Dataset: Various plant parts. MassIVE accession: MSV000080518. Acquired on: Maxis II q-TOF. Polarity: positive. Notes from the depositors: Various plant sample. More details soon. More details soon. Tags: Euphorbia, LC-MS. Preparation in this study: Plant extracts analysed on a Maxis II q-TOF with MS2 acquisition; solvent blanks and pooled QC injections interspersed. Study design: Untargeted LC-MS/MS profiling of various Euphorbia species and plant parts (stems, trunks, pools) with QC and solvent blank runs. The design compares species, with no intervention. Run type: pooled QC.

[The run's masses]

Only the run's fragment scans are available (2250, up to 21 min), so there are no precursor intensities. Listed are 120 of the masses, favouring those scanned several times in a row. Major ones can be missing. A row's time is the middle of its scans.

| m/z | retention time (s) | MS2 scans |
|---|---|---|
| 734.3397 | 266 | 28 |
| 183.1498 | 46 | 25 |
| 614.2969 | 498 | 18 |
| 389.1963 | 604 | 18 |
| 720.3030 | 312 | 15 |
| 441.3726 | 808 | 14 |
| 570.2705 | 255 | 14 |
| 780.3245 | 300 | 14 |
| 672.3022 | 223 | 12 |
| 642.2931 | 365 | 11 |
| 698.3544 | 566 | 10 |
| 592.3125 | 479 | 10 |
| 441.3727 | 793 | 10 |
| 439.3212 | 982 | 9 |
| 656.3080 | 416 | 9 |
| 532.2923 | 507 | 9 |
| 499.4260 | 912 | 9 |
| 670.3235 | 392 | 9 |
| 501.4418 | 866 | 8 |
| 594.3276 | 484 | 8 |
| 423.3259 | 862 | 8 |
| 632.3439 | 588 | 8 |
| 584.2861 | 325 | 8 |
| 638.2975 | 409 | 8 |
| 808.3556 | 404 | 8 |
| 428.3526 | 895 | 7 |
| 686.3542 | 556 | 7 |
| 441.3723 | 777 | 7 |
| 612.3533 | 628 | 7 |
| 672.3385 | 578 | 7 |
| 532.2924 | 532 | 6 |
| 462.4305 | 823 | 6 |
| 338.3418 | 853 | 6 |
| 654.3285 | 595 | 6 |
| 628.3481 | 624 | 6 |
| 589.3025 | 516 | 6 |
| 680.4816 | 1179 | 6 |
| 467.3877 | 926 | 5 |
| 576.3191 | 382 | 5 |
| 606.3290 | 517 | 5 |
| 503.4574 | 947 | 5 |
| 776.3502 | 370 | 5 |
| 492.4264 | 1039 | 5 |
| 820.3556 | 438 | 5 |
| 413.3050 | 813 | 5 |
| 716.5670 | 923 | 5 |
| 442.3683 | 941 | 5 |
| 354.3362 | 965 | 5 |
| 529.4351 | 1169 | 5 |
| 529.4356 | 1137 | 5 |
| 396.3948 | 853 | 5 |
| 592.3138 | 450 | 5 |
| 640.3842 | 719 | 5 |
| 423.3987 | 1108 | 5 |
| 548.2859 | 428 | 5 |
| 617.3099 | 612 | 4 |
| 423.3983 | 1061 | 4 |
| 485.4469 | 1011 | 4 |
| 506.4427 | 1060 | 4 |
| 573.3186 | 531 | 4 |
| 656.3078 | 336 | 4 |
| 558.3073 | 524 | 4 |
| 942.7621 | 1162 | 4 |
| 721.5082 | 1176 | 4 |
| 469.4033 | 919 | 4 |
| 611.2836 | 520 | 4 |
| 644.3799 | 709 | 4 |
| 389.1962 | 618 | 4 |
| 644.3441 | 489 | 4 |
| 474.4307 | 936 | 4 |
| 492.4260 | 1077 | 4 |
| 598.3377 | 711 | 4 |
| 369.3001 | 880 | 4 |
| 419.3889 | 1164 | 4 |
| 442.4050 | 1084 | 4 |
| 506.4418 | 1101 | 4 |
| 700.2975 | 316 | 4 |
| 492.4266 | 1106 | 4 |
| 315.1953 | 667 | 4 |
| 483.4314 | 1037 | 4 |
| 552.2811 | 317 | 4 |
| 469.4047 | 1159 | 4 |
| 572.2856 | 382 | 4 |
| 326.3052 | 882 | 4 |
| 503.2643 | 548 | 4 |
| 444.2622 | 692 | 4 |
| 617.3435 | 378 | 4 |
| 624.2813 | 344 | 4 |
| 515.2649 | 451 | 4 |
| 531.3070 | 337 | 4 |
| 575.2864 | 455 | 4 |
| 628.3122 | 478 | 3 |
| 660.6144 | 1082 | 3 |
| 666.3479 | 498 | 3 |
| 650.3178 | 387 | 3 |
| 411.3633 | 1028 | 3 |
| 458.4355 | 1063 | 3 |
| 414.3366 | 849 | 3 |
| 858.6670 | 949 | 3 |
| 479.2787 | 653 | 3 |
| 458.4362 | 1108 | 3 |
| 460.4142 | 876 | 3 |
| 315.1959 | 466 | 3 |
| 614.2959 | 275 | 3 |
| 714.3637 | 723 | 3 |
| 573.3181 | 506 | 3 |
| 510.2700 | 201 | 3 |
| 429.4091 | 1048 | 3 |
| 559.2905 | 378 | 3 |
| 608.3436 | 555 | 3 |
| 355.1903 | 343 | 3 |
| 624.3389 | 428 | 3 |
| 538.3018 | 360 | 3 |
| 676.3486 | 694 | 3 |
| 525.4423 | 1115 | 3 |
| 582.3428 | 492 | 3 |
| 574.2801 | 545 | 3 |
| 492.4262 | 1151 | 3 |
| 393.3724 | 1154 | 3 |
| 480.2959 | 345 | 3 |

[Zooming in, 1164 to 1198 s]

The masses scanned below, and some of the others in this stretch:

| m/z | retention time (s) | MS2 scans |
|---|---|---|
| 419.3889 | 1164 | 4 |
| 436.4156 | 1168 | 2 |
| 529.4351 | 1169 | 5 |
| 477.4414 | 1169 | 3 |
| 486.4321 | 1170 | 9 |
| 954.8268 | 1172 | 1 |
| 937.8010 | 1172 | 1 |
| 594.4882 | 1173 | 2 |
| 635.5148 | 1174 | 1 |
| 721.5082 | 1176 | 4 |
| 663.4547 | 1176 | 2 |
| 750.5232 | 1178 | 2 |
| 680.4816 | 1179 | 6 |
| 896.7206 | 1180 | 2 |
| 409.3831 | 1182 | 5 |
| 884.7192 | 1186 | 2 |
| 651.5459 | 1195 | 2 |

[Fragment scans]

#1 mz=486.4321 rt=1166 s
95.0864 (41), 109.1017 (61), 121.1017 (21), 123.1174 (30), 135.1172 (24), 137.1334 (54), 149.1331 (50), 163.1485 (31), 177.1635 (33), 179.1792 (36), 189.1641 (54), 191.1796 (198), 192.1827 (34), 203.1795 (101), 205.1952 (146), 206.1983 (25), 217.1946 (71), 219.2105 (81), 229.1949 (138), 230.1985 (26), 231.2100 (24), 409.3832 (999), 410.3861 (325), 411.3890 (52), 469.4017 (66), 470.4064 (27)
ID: C32H56NO2+; most likely C32H52O2 as [M+NH4]+. No structure assigned. Confidence 0.94.
Candidates for C32H52O2 [M+NH4]+, with the chance of each: lupeol acetate, C=C(C)C1CCC2(C)CCC3(C)C(CCC4C5(C)CCC(OC(C)=O)C(C)(C)C5CCC43C)C12 19%; taraxasterol acetate, C=C1CCC2(C)CCC3(C)C(CCC4C5(C)CCC(OC(C)=O)C(C)(C)C5CCC43C)C2C1C 12%; Germanicol acetate, CC(=O)OC1CCC2(C)C(CCC3(C)C2CCC2C4=CC(C)(C)CCC4(C)CCC23C)C1(C)C 9%; other 60%
Peak assignments: 95.0864 C7H11+; 109.1017 C8H13+; 137.1334 C10H17+; 149.1331 C11H17+; 189.1641 C14H21+; 191.1796 C14H23+; 203.1795 C15H23+; 205.1952 C15H25+; 217.1946 C16H25+; 219.2105 C16H27+; 229.1949 C17H25+; 409.3832 C30H49+ loss of C2H7NO2; 469.4017 C32H53O2+ loss of NH3

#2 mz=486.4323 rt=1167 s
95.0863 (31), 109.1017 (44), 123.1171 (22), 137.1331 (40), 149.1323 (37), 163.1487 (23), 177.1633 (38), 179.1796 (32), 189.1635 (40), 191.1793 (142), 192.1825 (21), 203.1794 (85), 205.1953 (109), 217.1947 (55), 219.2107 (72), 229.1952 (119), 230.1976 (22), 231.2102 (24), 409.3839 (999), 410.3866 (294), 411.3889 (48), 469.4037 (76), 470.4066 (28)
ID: C32H56NO2+; most likely C32H52O2 as [M+NH4]+. No structure assigned. Confidence 0.94. Class: Prenol lipids.
Candidates for C32H52O2 [M+NH4]+, with the chance of each: lupeol acetate, C=C(C)C1CCC2(C)CCC3(C)C(CCC4C5(C)CCC(OC(C)=O)C(C)(C)C5CCC43C)C12 19%; taraxasterol acetate, C=C1CCC2(C)CCC3(C)C(CCC4C5(C)CCC(OC(C)=O)C(C)(C)C5CCC43C)C2C1C 12%; Germanicol acetate, CC(=O)OC1CCC2(C)C(CCC3(C)C2CCC2C4=CC(C)(C)CCC4(C)CCC23C)C1(C)C 9%; other 60%
Peak assignments: 109.1017 C8H13+; 137.1331 C10H17+; 191.1793 C14H23+; 203.1794 C15H23+; 205.1953 C15H25+; 217.1947 C16H25+; 219.2107 C16H27+; 229.1952 C17H25+; 409.3839 C30H49+ loss of C2H7NO2; 469.4037 C32H53O2+ loss of NH3

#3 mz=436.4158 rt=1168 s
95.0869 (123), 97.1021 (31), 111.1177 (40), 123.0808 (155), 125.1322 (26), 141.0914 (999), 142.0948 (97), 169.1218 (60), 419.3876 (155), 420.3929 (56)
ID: The ion is C28H54NO2+. Confidence 0.96.
Peak assignments: 95.0869 C7H11+; 111.1177 C8H15+; 123.0808 C8H11O+; 141.0914 C8H13O2+; 169.1218 C10H17O2+; 419.3876 C28H51O2+ loss of NH3

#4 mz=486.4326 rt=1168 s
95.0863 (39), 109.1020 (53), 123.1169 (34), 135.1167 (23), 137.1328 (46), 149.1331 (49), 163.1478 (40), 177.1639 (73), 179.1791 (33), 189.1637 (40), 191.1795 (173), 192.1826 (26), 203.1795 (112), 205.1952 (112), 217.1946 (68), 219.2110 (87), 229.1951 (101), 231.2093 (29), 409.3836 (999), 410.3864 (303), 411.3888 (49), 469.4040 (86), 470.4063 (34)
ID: C32H56NO2+; most likely C32H52O2 as [M+NH4]+. No structure assigned. Confidence 0.94.
Candidates for C32H52O2 [M+NH4]+, with the chance of each: lupeol acetate, C=C(C)C1CCC2(C)CCC3(C)C(CCC4C5(C)CCC(OC(C)=O)C(C)(C)C5CCC43C)C12 19%; taraxasterol acetate, C=C1CCC2(C)CCC3(C)C(CCC4C5(C)CCC(OC(C)=O)C(C)(C)C5CCC43C)C2C1C 12%; Germanicol acetate, CC(=O)OC1CCC2(C)C(CCC3(C)C2CCC2C4=CC(C)(C)CCC4(C)CCC23C)C1(C)C 9%; other 60%
Peak assignments: 109.1020 C8H13+; 137.1328 C10H17+; 149.1331 C11H17+; 177.1639 C13H21+; 191.1795 C14H23+; 203.1795 C15H23+; 205.1952 C15H25+; 217.1946 C16H25+; 219.2110 C16H27+; 229.1951 C17H25+; 409.3836 C30H49+ loss of C2H7NO2; 469.4040 C32H53O2+ loss of NH3

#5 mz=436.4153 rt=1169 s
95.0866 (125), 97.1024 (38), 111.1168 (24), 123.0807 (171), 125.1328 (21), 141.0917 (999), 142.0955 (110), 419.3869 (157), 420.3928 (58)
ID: The ion is C28H54NO2+. Confidence 0.96.
Peak assignments: 95.0866 C7H11+; 123.0807 C8H11O+; 141.0917 C8H13O2+; 419.3869 C28H51O2+ loss of NH3

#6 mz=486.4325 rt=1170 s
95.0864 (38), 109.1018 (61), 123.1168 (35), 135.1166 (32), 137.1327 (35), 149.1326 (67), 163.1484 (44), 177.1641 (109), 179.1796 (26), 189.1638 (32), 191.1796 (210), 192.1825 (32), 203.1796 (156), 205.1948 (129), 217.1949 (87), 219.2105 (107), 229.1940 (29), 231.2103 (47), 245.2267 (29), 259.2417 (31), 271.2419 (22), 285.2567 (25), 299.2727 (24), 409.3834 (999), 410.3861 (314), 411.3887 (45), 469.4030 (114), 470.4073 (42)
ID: C32H56NO2+; most likely C32H52O2 as [M+NH4]+. No structure assigned. Confidence 0.94.
Candidates for C32H52O2 [M+NH4]+, with the chance of each: lupeol acetate, C=C(C)C1CCC2(C)CCC3(C)C(CCC4C5(C)CCC(OC(C)=O)C(C)(C)C5CCC43C)C12 19%; taraxasterol acetate, C=C1CCC2(C)CCC3(C)C(CCC4C5(C)CCC(OC(C)=O)C(C)(C)C5CCC43C)C2C1C 12%; Germanicol acetate, CC(=O)OC1CCC2(C)C(CCC3(C)C2CCC2C4=CC(C)(C)CCC4(C)CCC23C)C1(C)C 9%; other 60%
Peak assignments: 109.1018 C8H13+; 149.1326 C11H17+; 163.1484 C12H19+; 177.1641 C13H21+; 191.1796 C14H23+; 203.1796 C15H23+; 205.1948 C15H25+; 217.1949 C16H25+; 219.2105 C16H27+; 231.2103 C17H27+; 409.3834 C30H49+ loss of C2H7NO2; 469.4030 C32H53O2+ loss of NH3

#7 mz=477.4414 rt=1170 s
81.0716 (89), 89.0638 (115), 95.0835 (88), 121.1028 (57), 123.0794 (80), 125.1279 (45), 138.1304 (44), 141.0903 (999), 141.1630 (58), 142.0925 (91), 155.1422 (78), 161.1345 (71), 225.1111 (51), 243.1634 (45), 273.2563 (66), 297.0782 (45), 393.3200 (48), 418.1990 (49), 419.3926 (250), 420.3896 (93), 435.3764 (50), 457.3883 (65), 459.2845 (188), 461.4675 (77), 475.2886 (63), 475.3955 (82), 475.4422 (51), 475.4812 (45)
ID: The ion is C30H57N2O2+. Another ion of the same compound would help confirm this. Confidence 0.93.
Peak assignments: 95.0835 C7H11+; 121.1028 C9H13+; 123.0794 C8H11O+; 141.0903 C8H13O2+; 141.1630 C10H21+; 155.1422 C10H19O+

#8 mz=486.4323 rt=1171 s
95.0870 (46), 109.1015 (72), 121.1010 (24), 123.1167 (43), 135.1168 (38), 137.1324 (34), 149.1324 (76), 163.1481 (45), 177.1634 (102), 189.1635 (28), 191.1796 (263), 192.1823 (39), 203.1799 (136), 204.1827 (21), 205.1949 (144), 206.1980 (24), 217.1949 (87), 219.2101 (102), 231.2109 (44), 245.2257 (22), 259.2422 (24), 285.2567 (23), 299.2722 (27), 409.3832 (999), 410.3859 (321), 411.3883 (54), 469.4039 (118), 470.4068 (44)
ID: The ion is C32H56NO2+. Confidence 0.99.
Peak assignments: 95.0870 C7H11+; 109.1015 C8H13+; 123.1167 C9H15+; 149.1324 C11H17+; 163.1481 C12H19+; 177.1634 C13H21+; 191.1796 C14H23+; 203.1799 C15H23+; 205.1949 C15H25+; 217.1949 C16H25+; 219.2101 C16H27+; 231.2109 C17H27+; 409.3832 C30H49+ loss of C2H7NO2; 469.4039 C32H53O2+ loss of NH3

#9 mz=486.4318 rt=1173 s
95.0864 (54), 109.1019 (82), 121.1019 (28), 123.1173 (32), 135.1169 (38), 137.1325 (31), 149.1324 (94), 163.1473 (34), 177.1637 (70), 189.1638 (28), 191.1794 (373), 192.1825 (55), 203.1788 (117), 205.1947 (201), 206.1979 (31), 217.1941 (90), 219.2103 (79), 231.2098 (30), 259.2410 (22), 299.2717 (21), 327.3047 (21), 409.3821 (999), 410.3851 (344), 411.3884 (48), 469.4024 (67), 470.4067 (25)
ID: The ion is C32H56NO2+. Confidence 0.99.
Peak assignments: 95.0864 C7H11+; 109.1019 C8H13+; 149.1324 C11H17+; 177.1637 C13H21+; 191.1794 C14H23+; 203.1788 C15H23+; 205.1947 C15H25+; 217.1941 C16H25+; 219.2103 C16H27+; 409.3821 C30H49+ loss of C2H7NO2; 469.4024 C32H53O2+ loss of NH3

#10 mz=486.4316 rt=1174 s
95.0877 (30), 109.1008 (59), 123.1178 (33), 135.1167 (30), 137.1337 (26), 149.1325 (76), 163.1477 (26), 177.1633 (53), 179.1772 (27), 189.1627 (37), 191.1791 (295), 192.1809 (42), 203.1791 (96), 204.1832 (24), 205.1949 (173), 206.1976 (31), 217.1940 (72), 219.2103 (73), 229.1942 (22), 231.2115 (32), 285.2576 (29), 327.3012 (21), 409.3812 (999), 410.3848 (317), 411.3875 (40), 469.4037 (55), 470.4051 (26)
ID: C32H56NO2+; most likely C32H52O2 as [M+NH4]+. No structure assigned. Confidence 0.93.
Candidates for C32H52O2 [M+NH4]+, with the chance of each: lupeol acetate, C=C(C)C1CCC2(C)CCC3(C)C(CCC4C5(C)CCC(OC(C)=O)C(C)(C)C5CCC43C)C12 19%; taraxasterol acetate, C=C1CCC2(C)CCC3(C)C(CCC4C5(C)CCC(OC(C)=O)C(C)(C)C5CCC43C)C2C1C 12%; Germanicol acetate, CC(=O)OC1CCC2(C)C(CCC3(C)C2CCC2C4=CC(C)(C)CCC4(C)CCC23C)C1(C)C 9%; other 60%
Peak assignments: 109.1008 C8H13+; 149.1325 C11H17+; 177.1633 C13H21+; 191.1791 C14H23+; 203.1791 C15H23+; 205.1949 C15H25+; 217.1940 C16H25+; 219.2103 C16H27+; 409.3812 C30H49+ loss of C2H7NO2; 469.4037 C32H53O2+ loss of NH3

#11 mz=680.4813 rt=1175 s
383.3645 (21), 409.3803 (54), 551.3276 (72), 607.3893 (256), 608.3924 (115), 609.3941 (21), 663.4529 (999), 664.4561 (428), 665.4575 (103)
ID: Tentatively Tris(2,4-di-tert-butylphenyl)phosphate, CC(C)(C)c1ccc(OP(=O)(Oc2ccc(C(C)(C)C)cc2C(C)(C)C)Oc2ccc(C(C)(C)C)cc2C(C)(C)C)c(C(C)(C)C)c1 (C42H63O4P, [M+NH4]+). Confidence 0.67.
Candidates for C42H63O4P [M+NH4]+, with the chance of each: Tris(2,4-di-tert-butylphenyl)phosphate, CC(C)(C)c1ccc(OP(=O)(Oc2ccc(C(C)(C)C)cc2C(C)(C)C)Oc2ccc(C(C)(C)C)cc2C(C)(C)C)c(C(C)(C)C)c1 67%; other 33%
Peak assignments: 409.3803 C30H49+; 551.3276 C34H48O4P+ loss of C8H19N; 607.3893 C38H56O4P+ loss of C4H11N; 663.4529 C42H64O4P+ loss of NH3

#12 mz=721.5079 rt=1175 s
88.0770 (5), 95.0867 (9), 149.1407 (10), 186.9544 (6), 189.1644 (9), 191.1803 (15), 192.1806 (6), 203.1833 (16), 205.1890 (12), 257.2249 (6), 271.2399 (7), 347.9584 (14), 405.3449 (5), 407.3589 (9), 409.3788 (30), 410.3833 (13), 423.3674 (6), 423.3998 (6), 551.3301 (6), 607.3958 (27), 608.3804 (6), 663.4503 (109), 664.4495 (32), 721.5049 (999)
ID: Tentative composition C44H70N2O4P+. Another ion of the same compound would help confirm this. Confidence 0.60.
Peak assignments: 88.0770 C4H10NO+; 95.0867 C7H11+; 189.1644 C14H21+; 191.1803 C14H23+; 423.3674 C22H52N2O3P+; 423.3998 C31H51+; 551.3301 C34H48O4P+ loss of C10H22N2; 608.3804 C37H55NO4P+ loss of C7H15N; 663.4503 C42H64O4P+ loss of C2H6N2; 664.4495 C41H63NO4P+ loss of C3H7N; 721.5049 C44H70N2O4P+ precursor

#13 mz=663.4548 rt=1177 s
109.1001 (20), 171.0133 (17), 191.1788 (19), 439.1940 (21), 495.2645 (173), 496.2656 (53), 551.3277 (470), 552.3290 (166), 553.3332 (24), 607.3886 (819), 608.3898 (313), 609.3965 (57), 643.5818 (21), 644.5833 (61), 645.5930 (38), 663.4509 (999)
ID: Elutes with scan 11, and the two masses fit one molecule, C42H63O4P, as [M+NH4]+ there and [M+H]+ here. [M+H]+ of C42H63O4P, probably Tris(2,4-di-tert-butylphenyl)phosphate, CC(C)(C)c1ccc(OP(=O)(Oc2ccc(C(C)(C)C)cc2C(C)(C)C)Oc2ccc(C(C)(C)C)cc2C(C)(C)C)c(C(C)(C)C)c1. Confidence 0.88.
Candidates for C42H63O4P [M+H]+, with the chance of each: Tris(2,4-di-tert-butylphenyl)phosphate, CC(C)(C)c1ccc(OP(=O)(Oc2ccc(C(C)(C)C)cc2C(C)(C)C)Oc2ccc(C(C)(C)C)cc2C(C)(C)C)c(C(C)(C)C)c1 88%; other 12%
Peak assignments: 495.2645 C30H40O4P+ loss of C12H24; 551.3277 C34H48O4P+ loss of C8H16; 607.3886 C38H56O4P+ loss of C4H8; 663.4509 C42H64O4P+ precursor

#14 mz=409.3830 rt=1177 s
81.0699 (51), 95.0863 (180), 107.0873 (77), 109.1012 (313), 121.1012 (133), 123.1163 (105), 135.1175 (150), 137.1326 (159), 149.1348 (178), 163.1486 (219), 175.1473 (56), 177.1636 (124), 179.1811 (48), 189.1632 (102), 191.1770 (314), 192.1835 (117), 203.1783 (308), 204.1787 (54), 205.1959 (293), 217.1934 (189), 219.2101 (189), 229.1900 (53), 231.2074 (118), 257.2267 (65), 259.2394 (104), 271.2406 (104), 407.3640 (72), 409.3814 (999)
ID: The ion is C30H49+. Confidence 1.00.
Peak assignments: 81.0699 C6H9+; 95.0863 C7H11+; 109.1012 C8H13+; 121.1012 C9H13+; 123.1163 C9H15+; 135.1175 C10H15+; 137.1326 C10H17+; 163.1486 C12H19+; 175.1473 C13H19+; 177.1636 C13H21+; 179.1811 C13H23+; 189.1632 C14H21+; 191.1770 C14H23+; 203.1783 C15H23+; 205.1959 C15H25+; 217.1934 C16H25+ loss of C14H24; 219.2101 C16H27+ loss of C14H22; 257.2267 C19H29+ loss of C11H20; 259.2394 C19H31+ loss of C11H18; 271.2406 C20H31+ loss of C10H18; 409.3814 C30H49+ precursor

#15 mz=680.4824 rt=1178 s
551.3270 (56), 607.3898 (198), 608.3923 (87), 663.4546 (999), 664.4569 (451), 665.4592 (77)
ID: Comes out with scan 13, and the two masses fit one molecule, C42H63O4P, as [M+H]+ there and [M+NH4]+ here. Tentatively Tris(2,4-di-tert-butylphenyl)phosphate, CC(C)(C)c1ccc(OP(=O)(Oc2ccc(C(C)(C)C)cc2C(C)(C)C)Oc2ccc(C(C)(C)C)cc2C(C)(C)C)c(C(C)(C)C)c1 (C42H63O4P, [M+NH4]+). Confidence 0.67.
Candidates for C42H63O4P [M+NH4]+, with the chance of each: Tris(2,4-di-tert-butylphenyl)phosphate, CC(C)(C)c1ccc(OP(=O)(Oc2ccc(C(C)(C)C)cc2C(C)(C)C)Oc2ccc(C(C)(C)C)cc2C(C)(C)C)c(C(C)(C)C)c1 67%; other 33%
Peak assignments: 551.3270 C34H48O4P+ loss of C8H19N; 607.3898 C38H56O4P+ loss of C4H11N; 663.4546 C42H64O4P+ loss of NH3

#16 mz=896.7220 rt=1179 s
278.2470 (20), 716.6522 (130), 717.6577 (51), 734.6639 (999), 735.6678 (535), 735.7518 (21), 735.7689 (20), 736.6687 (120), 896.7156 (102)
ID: Losses from the precursor: C6H10O5 to 734.6639, C6H12O6 to 716.6522.

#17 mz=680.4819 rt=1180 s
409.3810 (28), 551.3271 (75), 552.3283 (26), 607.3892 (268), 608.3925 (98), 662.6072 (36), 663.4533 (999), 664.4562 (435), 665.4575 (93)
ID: Elutes with scan 13, and together they fit one molecule, C42H63O4P, as [M+H]+ there and [M+NH4]+ here. Tentatively Tris(2,4-di-tert-butylphenyl)phosphate, CC(C)(C)c1ccc(OP(=O)(Oc2ccc(C(C)(C)C)cc2C(C)(C)C)Oc2ccc(C(C)(C)C)cc2C(C)(C)C)c(C(C)(C)C)c1 (C42H63O4P, [M+NH4]+). Confidence 0.67.
Candidates for C42H63O4P [M+NH4]+, with the chance of each: Tris(2,4-di-tert-butylphenyl)phosphate, CC(C)(C)c1ccc(OP(=O)(Oc2ccc(C(C)(C)C)cc2C(C)(C)C)Oc2ccc(C(C)(C)C)cc2C(C)(C)C)c(C(C)(C)C)c1 67%; other 33%
Peak assignments: 551.3271 C34H48O4P+ loss of C8H19N; 607.3892 C38H56O4P+ loss of C4H11N; 663.4533 C42H64O4P+ loss of NH3

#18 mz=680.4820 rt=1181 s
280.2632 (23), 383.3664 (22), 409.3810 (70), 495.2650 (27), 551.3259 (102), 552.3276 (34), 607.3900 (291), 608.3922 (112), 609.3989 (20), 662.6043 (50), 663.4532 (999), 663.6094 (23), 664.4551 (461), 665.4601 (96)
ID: Comes out with scan 13, and together they fit one molecule, C42H63O4P, as [M+H]+ there and [M+NH4]+ here. The ion is then C42H67NO4P+.
Peak assignments: 409.3810 C30H49+; 551.3259 C34H48O4P+ loss of C8H19N; 607.3900 C38H56O4P+ loss of C4H11N; 663.4532 C42H64O4P+ loss of NH3

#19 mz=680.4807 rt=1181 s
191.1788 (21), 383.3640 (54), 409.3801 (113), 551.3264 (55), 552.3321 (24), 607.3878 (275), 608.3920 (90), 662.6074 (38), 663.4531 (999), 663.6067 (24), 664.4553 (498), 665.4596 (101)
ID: Comes out with scan 13, and the two masses fit one molecule, C42H63O4P, as [M+H]+ there and [M+NH4]+ here. That would make the ion C42H67NO4P+.
Peak assignments: 383.3640 C28H47+; 409.3801 C30H49+; 551.3264 C34H48O4P+ loss of C8H19N; 607.3878 C38H56O4P+ loss of C4H11N; 663.4531 C42H64O4P+ loss of NH3

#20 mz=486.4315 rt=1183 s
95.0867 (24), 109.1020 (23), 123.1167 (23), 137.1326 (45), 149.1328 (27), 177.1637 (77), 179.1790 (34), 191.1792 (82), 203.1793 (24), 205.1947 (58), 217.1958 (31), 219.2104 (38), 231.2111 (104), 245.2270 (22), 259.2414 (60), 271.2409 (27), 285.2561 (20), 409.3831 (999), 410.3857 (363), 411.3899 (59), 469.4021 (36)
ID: C32H56NO2+; most likely C32H52O2 as [M+NH4]+. No structure assigned. Confidence 0.93. Class: Prenol lipids.
Candidates for C32H52O2 [M+NH4]+, with the chance of each: lupeol acetate, C=C(C)C1CCC2(C)CCC3(C)C(CCC4C5(C)CCC(OC(C)=O)C(C)(C)C5CCC43C)C12 19%; taraxasterol acetate, C=C1CCC2(C)CCC3(C)C(CCC4C5(C)CCC(OC(C)=O)C(C)(C)C5CCC43C)C2C1C 12%; Germanicol acetate, CC(=O)OC1CCC2(C)C(CCC3(C)C2CCC2C4=CC(C)(C)CCC4(C)CCC23C)C1(C)C 9%; other 60%
Peak assignments: 137.1326 C10H17+; 177.1637 C13H21+; 191.1792 C14H23+; 205.1947 C15H25+; 231.2111 C17H27+; 259.2414 C19H31+; 409.3831 C30H49+ loss of C2H7NO2

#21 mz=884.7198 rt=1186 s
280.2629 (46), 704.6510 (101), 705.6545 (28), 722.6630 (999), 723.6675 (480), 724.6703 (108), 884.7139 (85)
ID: Losses from the precursor: C6H10O5 to 722.6630, C6H12O6 to 704.6510.

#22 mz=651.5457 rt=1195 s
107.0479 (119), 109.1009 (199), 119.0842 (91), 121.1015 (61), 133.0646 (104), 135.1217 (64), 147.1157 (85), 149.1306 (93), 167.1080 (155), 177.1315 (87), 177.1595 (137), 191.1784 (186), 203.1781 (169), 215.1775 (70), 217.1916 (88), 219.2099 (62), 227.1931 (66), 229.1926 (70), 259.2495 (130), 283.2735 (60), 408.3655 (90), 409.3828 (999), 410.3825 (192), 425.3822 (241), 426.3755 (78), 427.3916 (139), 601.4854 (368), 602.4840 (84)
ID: Ranked ion formulas (unconfirmed): C42H71N2O3+, score 0.12. Small ions: 121.1015 C9H13+.

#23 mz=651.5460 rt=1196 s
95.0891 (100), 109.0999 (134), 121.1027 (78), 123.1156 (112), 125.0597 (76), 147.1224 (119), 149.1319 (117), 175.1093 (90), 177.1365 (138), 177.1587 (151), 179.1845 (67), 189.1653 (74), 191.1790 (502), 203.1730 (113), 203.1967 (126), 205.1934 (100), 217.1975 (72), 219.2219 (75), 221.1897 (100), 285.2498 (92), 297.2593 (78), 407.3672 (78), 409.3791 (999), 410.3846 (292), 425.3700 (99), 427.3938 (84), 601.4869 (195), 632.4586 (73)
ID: Ranked ion formulas (unconfirmed): C42H71N2O3+, score 0.25. Small ions: 121.1027 C9H13+.

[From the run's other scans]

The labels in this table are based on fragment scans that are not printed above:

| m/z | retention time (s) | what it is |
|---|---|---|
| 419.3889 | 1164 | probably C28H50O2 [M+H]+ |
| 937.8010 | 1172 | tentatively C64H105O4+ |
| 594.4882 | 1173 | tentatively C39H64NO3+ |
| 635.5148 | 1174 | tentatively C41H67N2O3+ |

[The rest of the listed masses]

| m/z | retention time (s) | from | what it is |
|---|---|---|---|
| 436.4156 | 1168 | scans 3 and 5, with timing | probably [M+NH4]+ of the molecule that gives 419.3889 (C28H50O2) |
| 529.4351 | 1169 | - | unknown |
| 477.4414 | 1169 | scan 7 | probably C30H57N2O2+ |
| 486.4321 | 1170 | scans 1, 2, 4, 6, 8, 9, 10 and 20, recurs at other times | probably C32H52O2 [M+NH4]+ (perhaps background, or a peak's tail) |
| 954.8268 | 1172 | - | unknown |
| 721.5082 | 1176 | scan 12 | tentatively C44H70N2O4P+ |
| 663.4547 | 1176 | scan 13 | likely Tris(2,4-di-tert-butylphenyl)phosphate, C42H63O4P [M+H]+, usually a lab contaminant |
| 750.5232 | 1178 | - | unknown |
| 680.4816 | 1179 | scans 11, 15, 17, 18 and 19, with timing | probably [M+NH4]+ of the molecule that gives 663.4547 (likely Tris(2,4-di-tert-butylphenyl)phosphate), usually a lab contaminant |
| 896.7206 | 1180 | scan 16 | unknown |
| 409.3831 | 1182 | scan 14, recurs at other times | C30H49+ (perhaps background, or a peak's tail) |
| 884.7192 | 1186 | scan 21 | unknown |
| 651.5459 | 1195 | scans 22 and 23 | unknown |

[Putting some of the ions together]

- At 1164 s, 2 masses probably come from one molecule, C28H50O2: 419.3889 [M+H]+ and 436.4156 [M+NH4]+.
- At 1176 s, 2 masses probably come from one molecule, likely Tris(2,4-di-tert-butylphenyl)phosphate (C42H63O4P), usually a lab contaminant: 663.4547 [M+H]+ and 680.4816 [M+NH4]+.